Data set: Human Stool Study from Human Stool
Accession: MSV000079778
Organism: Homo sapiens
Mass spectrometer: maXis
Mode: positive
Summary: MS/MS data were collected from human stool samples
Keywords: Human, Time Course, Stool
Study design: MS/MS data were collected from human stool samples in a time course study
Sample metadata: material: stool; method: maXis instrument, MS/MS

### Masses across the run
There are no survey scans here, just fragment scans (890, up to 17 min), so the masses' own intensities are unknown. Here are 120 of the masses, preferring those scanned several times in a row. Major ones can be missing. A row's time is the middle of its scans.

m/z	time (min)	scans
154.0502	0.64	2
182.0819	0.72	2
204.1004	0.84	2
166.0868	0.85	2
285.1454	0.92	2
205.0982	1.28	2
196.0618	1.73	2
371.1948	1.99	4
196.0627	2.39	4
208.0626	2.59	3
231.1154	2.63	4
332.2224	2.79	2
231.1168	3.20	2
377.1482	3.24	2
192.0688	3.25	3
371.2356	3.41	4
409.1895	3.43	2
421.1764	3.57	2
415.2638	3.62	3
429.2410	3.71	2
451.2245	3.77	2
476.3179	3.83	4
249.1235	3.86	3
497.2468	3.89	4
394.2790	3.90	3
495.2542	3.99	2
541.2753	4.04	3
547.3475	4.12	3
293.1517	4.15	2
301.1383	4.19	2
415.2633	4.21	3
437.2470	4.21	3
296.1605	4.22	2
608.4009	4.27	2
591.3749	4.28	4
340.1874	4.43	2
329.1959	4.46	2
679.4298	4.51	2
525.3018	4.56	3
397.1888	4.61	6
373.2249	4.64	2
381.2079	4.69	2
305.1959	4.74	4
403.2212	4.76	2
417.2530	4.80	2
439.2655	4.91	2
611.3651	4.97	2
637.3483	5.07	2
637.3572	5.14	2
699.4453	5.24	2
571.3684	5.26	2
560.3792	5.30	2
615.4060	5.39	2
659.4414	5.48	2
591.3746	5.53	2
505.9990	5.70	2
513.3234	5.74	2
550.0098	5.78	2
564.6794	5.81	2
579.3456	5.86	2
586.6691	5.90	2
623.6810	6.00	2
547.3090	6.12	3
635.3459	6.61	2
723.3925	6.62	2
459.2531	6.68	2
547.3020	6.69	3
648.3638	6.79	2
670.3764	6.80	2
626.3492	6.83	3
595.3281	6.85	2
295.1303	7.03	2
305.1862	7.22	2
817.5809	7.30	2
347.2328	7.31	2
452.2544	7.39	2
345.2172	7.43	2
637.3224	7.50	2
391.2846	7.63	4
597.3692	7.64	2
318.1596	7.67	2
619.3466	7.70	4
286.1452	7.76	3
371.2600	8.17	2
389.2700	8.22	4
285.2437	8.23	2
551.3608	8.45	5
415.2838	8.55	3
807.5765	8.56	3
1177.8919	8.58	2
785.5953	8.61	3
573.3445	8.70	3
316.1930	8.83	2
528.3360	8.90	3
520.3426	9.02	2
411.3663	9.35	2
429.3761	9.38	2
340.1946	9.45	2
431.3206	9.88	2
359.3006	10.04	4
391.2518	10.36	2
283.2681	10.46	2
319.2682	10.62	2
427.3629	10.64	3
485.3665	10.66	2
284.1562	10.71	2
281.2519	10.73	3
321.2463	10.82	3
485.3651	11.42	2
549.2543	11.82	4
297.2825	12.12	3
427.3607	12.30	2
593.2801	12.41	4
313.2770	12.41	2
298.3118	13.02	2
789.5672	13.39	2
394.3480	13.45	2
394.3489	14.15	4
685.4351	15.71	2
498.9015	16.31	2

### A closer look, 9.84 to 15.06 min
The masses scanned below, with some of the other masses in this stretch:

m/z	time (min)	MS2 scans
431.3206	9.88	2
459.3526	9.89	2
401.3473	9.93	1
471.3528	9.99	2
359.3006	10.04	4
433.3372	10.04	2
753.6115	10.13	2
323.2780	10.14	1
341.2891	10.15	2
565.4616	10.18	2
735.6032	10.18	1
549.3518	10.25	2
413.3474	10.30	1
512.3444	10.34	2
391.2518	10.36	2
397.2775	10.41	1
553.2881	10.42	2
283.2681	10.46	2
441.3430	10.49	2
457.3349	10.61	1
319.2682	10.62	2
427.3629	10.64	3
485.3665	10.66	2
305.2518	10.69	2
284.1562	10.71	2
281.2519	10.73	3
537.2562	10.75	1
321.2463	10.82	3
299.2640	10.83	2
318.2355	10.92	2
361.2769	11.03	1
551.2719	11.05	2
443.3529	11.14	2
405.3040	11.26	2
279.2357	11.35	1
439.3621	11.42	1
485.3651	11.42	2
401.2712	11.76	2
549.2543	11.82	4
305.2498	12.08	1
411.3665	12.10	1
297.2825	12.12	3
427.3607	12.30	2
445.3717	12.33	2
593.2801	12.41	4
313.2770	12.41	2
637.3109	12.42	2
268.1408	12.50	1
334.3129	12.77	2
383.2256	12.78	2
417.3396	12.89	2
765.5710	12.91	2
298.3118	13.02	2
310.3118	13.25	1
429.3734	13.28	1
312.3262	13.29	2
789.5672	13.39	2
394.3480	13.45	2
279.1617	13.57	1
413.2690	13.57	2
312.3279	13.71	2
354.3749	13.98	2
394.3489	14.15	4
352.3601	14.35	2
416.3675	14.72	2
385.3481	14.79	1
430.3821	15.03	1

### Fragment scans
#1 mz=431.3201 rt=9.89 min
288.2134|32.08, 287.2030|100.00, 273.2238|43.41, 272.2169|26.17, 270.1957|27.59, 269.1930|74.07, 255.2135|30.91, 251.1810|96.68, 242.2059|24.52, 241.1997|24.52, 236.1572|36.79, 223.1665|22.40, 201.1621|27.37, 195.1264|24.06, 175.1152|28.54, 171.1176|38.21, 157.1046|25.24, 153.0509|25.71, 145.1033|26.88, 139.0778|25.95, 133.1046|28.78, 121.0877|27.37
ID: Tentative composition C27H43O4+. This scan alone may not settle the call. Confidence 0.62.
Assigned peaks:
  121.0877: C5H13O3+
  145.1033: C11H13+
  171.1176: C13H15+
  201.1621: C15H21+
  255.2135: C19H27+
  269.1930: C19H25O+
  273.2238: C19H29O+
  287.2030: C19H27O2+

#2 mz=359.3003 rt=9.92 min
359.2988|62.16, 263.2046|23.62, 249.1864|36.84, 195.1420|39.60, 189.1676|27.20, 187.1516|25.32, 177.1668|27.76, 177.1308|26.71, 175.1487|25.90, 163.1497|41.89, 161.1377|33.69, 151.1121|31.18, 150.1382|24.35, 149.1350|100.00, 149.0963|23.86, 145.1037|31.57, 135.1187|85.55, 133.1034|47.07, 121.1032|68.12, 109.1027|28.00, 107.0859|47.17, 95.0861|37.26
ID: Low-mass fragments fit 135.1187 C10H15+, 121.1032 C9H13+, 109.1027 C8H13+.

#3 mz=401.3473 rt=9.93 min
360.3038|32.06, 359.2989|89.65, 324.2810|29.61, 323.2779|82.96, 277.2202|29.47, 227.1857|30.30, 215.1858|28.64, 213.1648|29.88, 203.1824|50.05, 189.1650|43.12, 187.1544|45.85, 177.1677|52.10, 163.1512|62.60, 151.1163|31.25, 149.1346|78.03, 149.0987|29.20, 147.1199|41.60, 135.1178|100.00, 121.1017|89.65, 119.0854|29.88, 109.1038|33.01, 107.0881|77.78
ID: Mass differences fit C3H6 to 359.2989. Low-mass fragments fit 149.1346 C11H17+, 135.1178 C10H15+.

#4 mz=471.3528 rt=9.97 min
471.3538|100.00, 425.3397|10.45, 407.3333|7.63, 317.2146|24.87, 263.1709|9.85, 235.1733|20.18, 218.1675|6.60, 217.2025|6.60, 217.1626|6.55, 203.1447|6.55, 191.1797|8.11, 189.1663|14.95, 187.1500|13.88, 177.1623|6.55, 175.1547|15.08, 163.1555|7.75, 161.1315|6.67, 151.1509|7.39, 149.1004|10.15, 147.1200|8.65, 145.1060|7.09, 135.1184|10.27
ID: Low-mass fragments fit 163.1555 C6H19N4O+, 135.1184 C10H15+.

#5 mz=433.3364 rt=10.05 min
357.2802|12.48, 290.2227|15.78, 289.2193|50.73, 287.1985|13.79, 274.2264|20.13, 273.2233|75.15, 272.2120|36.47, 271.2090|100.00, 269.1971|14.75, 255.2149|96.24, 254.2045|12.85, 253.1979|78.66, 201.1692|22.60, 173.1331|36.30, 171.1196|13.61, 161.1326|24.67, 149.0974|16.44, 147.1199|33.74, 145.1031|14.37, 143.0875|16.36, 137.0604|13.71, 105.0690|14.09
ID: Ion C27H45O4+, likely [M+H]+ of C27H44O4; structure open. This scan alone may not settle the call. Confidence 0.87.
Assigned peaks:
  105.0690: C8H9+
  137.0604: C8H9O2+
  143.0875: C11H11+
  145.1031: C11H13+
  149.0974: C10H13O+
  161.1326: C12H17+
  173.1331: C13H17+
  271.2090: C19H27O+
  273.2233: C19H29O+
  287.1985: C19H27O2+
  289.2193: C19H29O2+
  357.2802: C24H37O2+ loss of C3H8O2

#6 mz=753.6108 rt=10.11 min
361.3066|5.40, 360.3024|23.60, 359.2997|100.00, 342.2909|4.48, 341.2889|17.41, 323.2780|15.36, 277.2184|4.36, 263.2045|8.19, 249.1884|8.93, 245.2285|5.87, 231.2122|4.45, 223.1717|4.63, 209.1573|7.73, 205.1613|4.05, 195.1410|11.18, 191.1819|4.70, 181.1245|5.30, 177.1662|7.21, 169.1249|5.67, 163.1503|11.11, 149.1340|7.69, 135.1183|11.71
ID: The ion is C48H81O6+. Some main peaks are unassigned, so the spectrum may be mixed.

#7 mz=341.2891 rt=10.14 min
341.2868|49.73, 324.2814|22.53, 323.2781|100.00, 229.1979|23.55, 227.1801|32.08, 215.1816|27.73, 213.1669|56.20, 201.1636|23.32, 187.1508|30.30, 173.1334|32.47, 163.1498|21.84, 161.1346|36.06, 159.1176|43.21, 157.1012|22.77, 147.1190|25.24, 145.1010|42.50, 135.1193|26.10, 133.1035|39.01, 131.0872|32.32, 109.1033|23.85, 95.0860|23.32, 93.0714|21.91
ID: Mass differences fit H2O to 323.2781. Low-mass fragments fit 163.1498 C12H19+, 109.1033 C8H13+, 93.0714 C7H9+.

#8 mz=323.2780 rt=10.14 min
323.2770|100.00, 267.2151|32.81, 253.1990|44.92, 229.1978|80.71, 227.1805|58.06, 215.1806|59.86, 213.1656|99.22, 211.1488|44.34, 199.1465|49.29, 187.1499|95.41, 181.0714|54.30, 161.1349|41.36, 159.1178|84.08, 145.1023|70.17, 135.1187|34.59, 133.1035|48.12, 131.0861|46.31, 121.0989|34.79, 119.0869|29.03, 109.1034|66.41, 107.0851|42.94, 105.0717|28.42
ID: Mass differences fit C4H8 to 267.2151. Low-mass fragments fit 135.1187 C10H15+.

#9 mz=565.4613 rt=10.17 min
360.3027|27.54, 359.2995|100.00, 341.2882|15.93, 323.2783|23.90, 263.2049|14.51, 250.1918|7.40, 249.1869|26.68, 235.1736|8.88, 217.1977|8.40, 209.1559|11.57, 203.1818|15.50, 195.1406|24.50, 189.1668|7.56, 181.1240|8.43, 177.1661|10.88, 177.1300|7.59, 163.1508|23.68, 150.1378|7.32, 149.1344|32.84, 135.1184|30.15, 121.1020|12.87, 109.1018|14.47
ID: Low-mass fragments fit 149.1344 C11H17+, 135.1184 C10H15+, 121.1020 C9H13+.

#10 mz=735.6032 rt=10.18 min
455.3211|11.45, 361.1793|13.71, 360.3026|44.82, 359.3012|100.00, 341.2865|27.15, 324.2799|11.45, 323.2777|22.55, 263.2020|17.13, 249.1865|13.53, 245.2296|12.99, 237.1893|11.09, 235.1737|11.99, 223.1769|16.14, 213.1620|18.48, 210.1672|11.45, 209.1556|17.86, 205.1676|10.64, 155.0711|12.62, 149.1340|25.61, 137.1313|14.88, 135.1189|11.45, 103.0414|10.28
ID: Low-mass fragments fit 149.1340 C11H17+, 135.1189 C10H15+.

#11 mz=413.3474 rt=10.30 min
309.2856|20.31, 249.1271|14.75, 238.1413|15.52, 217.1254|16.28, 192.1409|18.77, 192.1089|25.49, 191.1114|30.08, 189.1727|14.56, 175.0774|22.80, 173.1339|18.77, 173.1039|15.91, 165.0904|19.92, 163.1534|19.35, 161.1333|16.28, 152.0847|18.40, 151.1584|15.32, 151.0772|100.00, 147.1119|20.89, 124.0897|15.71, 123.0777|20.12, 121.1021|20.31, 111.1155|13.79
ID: Low-mass fragments fit 121.1021 C9H13+, 111.1155 C8H15+.

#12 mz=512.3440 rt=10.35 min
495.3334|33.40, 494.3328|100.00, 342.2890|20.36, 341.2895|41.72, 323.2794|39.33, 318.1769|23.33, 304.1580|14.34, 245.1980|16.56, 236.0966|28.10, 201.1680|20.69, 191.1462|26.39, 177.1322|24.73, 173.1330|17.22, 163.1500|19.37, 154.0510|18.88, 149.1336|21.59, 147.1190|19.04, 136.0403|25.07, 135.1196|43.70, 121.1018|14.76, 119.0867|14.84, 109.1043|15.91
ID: Ion C31H46NO5+, likely [M+H]+ of C31H45NO5; structure open. Confidence 0.94. Likely class: Steroids and steroid derivatives.
Ranked candidates for C31H45NO5 [M+H]+:
  CC(CCC(=O)Nc1ccc(O)c(C(=O)O)c1)C1CCC2C3CCC4CC(O)CCC4(C)C3CCC12C (in silico), p=20%
  CC(CCC(=O)Nc1ccc(O)c(C(=O)O)c1)C1CCC2C3C(O)CC4CCCCC4(C)C3CCC12C, p=5%
  something else, p=75%
Assigned peaks:
  119.0867: C9H11+
  121.1018: C9H13+
  136.0403: C7H6NO2+
  147.1190: C11H15+
  149.1336: C11H17+
  154.0510: C7H8NO3+
  163.1500: C12H19+
  173.1330: C13H17+
  304.1580: C17H22NO4+
  494.3328: C31H44NO4+ loss of H2O

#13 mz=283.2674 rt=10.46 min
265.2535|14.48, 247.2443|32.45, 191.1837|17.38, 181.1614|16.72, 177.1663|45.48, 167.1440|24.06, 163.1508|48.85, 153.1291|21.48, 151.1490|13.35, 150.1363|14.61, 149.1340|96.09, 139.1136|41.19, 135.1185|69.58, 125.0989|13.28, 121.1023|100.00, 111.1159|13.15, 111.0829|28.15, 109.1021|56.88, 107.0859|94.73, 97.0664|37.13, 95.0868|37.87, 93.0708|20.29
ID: Low-mass fragments fit 151.1490 C11H19+, 139.1136 C9H15O+, 109.1021 C8H13+, 95.0868 C7H11+.

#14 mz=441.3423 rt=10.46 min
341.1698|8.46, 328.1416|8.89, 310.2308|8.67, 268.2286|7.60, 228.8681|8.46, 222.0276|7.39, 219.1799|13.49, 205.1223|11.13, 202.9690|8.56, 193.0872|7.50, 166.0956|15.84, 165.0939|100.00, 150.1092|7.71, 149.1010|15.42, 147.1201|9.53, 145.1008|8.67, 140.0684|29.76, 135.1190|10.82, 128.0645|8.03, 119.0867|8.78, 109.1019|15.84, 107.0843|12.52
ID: Low-mass fragments fit 135.1190 C10H15+, 109.1019 C8H13+.

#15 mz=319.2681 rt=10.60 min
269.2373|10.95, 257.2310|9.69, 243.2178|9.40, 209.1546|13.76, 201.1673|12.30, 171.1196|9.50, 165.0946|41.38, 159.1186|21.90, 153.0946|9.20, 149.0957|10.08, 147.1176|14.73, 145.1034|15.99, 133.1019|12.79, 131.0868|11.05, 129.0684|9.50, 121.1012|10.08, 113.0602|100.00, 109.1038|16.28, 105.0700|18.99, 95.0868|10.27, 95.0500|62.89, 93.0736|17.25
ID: Low-mass fragments fit 95.0868 C7H11+.

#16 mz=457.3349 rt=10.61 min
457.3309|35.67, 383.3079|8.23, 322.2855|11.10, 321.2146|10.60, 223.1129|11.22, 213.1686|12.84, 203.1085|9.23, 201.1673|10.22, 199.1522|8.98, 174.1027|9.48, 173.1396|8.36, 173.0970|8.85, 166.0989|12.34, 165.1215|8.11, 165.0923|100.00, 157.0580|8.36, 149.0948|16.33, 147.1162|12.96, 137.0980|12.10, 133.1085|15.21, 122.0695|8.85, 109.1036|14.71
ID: Low-mass fragments fit 137.0980 C9H13O+.

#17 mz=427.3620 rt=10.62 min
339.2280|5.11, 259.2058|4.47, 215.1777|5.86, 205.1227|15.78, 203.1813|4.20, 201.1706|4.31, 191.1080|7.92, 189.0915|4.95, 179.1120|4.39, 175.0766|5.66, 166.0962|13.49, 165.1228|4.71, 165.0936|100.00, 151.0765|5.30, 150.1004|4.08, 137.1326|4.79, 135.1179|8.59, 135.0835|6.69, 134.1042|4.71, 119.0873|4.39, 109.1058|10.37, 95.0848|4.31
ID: Tentative composition C29H47O2+. This scan alone may not settle the call. Some main peaks are unassigned, so the spectrum may be mixed.

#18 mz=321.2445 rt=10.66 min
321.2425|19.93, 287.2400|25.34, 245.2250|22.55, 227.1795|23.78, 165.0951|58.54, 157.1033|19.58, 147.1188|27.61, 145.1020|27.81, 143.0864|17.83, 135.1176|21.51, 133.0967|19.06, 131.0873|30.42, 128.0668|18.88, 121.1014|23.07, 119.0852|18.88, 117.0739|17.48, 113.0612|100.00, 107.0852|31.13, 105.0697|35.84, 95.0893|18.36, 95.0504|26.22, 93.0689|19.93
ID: Tentative composition C20H33O3+. Confidence 0.50.
Assigned peaks:
  93.0689: C7H9+
  95.0504: C6H7O+
  105.0697: C8H9+
  107.0852: C8H11+
  113.0612: C6H9O2+
  119.0852: C9H11+
  121.1014: C9H13+
  131.0873: C10H11+
  135.1176: C10H15+
  143.0864: C11H11+
  145.1020: C11H13+
  147.1188: C11H15+
  157.1033: C12H13+
  227.1795: C17H23+
  245.2250: C18H29+ loss of C2H4O3
  321.2425: C20H33O3+ (precursor)

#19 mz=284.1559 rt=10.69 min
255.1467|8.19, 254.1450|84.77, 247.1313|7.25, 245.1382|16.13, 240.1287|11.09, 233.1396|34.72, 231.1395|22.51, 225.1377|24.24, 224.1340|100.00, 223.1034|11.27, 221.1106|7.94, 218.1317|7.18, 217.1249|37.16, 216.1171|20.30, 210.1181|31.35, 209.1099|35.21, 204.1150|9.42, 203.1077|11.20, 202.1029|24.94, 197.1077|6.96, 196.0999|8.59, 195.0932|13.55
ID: Mass differences fit CH2O to 254.1450, C2H4O2 to 224.1340.

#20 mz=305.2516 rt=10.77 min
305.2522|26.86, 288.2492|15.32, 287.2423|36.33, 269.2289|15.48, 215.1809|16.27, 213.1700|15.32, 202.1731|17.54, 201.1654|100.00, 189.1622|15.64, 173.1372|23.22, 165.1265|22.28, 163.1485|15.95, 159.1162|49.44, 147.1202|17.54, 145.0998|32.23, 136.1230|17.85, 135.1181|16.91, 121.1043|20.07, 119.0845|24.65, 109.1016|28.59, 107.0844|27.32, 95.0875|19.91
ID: Mass differences fit H2O to 287.2423, 2 H2O to 269.2289. Low-mass fragments fit 135.1181 C10H15+, 95.0875 C7H11+.

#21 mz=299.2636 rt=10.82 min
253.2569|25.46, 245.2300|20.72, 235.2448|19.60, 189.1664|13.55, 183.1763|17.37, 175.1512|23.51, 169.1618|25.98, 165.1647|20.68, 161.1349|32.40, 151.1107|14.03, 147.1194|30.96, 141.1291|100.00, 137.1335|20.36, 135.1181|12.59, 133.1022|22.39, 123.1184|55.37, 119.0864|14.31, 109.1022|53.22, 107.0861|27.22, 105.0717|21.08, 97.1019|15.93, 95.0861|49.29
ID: Mass differences fit CH2O2 to 253.2569. Low-mass fragments fit 97.1019 C7H13+.

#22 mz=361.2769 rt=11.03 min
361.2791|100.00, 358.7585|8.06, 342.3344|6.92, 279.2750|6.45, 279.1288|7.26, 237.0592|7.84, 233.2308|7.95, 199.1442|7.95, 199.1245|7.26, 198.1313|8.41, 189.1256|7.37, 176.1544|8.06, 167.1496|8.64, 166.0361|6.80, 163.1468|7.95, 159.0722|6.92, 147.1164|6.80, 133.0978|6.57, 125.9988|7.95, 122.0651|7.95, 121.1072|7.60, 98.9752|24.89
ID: No confident match or formula.

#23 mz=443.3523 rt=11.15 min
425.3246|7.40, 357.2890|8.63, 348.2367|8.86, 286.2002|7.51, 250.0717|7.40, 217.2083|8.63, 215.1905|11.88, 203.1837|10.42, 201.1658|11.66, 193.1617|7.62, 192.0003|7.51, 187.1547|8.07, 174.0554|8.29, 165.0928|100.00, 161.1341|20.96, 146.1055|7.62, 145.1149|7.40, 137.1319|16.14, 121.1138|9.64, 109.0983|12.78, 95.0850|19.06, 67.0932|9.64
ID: Tentative composition C29H47O3+. Confidence 0.80.
Assigned peaks:
  95.0850: C7H11+
  137.1319: C10H17+
  161.1341: C12H17+
  165.0928: C10H13O2+
  201.1658: C15H21+

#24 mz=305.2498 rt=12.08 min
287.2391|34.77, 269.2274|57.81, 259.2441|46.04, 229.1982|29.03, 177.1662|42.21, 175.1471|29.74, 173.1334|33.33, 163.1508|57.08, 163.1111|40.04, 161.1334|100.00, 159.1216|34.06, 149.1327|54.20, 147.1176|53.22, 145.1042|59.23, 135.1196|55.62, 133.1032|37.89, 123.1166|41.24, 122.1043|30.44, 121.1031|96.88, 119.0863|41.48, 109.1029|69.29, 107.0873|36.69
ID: The ion is C20H33O2+. Confidence 0.98.
Assigned peaks:
  107.0873: C8H11+
  109.1029: C8H13+
  119.0863: C9H11+
  121.1031: C9H13+
  123.1166: C9H15+
  133.1032: C10H13+
  147.1176: C11H15+
  149.1327: C11H17+
  161.1334: C12H17+
  163.1111: C11H15O+
  173.1334: C13H17+
  175.1471: C13H19+
  177.1662: C13H21+
  229.1982: C17H25+ loss of C3H8O2
  259.2441: C19H31+ loss of CH2O2
  269.2274: C20H29+ loss of 2 H2O
  287.2391: C20H31O+ loss of H2O

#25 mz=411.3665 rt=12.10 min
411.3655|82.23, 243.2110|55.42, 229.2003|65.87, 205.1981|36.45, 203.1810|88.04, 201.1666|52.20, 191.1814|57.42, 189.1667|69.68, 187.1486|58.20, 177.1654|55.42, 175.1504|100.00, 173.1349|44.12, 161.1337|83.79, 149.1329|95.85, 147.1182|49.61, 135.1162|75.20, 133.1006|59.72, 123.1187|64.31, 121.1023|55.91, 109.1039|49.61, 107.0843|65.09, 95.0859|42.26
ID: Tentative composition C29H47O+. This scan alone may not settle the call. Confidence 0.51.
Assigned peaks:
  95.0859: C7H11+
  107.0843: C8H11+
  121.1023: C9H13+
  123.1187: C9H15+
  133.1006: C10H13+
  135.1162: C10H15+
  147.1182: C11H15+
  149.1329: C11H17+
  161.1337: C12H17+
  175.1504: C13H19+
  177.1654: C13H21+
  187.1486: C14H19+
  191.1814: C14H23+
  203.1810: C15H23+
  243.2110: C18H27+
  411.3655: C29H47O+ (precursor)

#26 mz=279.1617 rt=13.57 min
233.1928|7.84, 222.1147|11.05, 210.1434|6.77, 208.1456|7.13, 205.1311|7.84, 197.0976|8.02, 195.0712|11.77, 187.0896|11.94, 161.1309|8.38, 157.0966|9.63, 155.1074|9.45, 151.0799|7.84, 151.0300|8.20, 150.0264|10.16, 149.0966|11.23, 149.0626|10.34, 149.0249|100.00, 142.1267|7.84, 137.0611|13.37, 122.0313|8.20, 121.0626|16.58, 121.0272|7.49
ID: Tentative composition C16H23O4+. Confidence 0.66. Likely class: Benzene and substituted derivatives.
Ranked candidates for C16H22O4 [M+H]+:
  Dibutyl phthalate, CCCCOC(=O)c1ccccc1C(=O)OCCCC, p=28%
  something else, p=72%
Assigned peaks:
  121.0272: C7H5O2+
  137.0611: C8H9O2+
  149.0249: C8H5O3+
  149.0966: C10H13O+
  155.1074: C9H15O2+
  161.1309: C12H17+
  197.0976: C14H13O+

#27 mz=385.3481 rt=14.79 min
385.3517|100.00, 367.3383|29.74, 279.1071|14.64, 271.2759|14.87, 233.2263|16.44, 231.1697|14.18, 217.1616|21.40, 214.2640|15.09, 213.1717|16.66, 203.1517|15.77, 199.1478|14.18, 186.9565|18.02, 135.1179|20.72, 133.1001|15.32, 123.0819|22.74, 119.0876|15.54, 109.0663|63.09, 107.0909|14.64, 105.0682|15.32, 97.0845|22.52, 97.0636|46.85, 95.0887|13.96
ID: Tentative composition C27H45O+. Confidence 0.84.
Assigned peaks:
  97.0636: C6H9O+
  105.0682: C8H9+
  109.0663: C7H9O+
  119.0876: C9H11+
  123.0819: C8H11O+
  133.1001: C10H13+
  135.1179: C10H15+
  199.1478: C15H19+
  217.1616: C15H21O+
  233.2263: C17H29+
  367.3383: C27H43+ loss of H2O
  385.3517: C27H45O+ (precursor)

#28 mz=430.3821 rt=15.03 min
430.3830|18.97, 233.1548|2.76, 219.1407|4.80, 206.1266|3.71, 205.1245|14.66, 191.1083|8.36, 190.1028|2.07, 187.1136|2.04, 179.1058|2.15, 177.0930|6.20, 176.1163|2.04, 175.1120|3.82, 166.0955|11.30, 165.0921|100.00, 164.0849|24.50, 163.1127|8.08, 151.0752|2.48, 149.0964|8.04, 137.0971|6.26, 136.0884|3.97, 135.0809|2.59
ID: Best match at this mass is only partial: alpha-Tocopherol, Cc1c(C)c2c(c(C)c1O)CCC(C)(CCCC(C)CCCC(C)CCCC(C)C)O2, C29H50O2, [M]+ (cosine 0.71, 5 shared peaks).

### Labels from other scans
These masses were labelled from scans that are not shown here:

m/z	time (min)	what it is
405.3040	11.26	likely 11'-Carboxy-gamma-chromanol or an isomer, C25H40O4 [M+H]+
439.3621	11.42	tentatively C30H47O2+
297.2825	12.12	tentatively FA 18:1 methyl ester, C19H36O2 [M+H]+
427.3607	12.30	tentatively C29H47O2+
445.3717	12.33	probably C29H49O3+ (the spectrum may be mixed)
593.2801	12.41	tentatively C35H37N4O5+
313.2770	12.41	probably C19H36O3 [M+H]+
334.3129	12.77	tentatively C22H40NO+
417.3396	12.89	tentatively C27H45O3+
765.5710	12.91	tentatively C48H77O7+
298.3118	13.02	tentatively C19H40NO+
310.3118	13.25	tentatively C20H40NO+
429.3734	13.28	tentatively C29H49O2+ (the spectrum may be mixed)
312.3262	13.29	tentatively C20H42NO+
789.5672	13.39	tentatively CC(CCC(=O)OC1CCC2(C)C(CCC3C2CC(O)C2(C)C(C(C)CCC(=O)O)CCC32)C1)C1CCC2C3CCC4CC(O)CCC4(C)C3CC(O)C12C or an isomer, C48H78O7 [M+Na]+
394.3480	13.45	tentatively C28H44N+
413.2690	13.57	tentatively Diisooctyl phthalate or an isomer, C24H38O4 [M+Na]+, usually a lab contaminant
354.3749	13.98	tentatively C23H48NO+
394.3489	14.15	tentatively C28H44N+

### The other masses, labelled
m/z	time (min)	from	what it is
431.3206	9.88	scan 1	tentatively C27H43O4+
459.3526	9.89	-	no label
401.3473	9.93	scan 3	no label
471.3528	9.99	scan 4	no label
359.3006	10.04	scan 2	no label
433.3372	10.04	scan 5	probably C27H44O4 [M+H]+
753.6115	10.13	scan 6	probably C48H81O6+ (the spectrum may be mixed)
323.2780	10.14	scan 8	no label
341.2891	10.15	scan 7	no label
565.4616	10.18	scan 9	no label
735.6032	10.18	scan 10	no label
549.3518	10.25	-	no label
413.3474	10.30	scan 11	no label
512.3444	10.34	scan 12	probably C31H45NO5 [M+H]+
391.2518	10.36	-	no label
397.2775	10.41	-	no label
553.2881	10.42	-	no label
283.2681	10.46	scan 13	no label
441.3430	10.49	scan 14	no label
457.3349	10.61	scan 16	no label
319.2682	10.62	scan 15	no label
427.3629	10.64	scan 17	tentatively C29H47O2+ (the spectrum may be mixed)
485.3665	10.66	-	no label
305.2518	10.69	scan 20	no label
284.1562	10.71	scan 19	no label
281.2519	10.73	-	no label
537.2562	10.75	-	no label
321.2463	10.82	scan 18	tentatively C20H33O3+
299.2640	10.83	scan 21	no label
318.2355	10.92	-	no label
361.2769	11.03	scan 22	no label
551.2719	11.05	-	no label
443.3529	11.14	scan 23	tentatively C29H47O3+
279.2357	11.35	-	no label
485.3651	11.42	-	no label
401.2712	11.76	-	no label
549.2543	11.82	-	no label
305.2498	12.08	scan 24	C20H33O2+
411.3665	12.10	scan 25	tentatively C29H47O+
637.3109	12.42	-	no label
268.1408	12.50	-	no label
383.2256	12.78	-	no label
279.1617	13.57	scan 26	tentatively C16H23O4+
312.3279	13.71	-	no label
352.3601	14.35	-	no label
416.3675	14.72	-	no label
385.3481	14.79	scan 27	tentatively C27H45O+
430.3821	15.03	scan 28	no label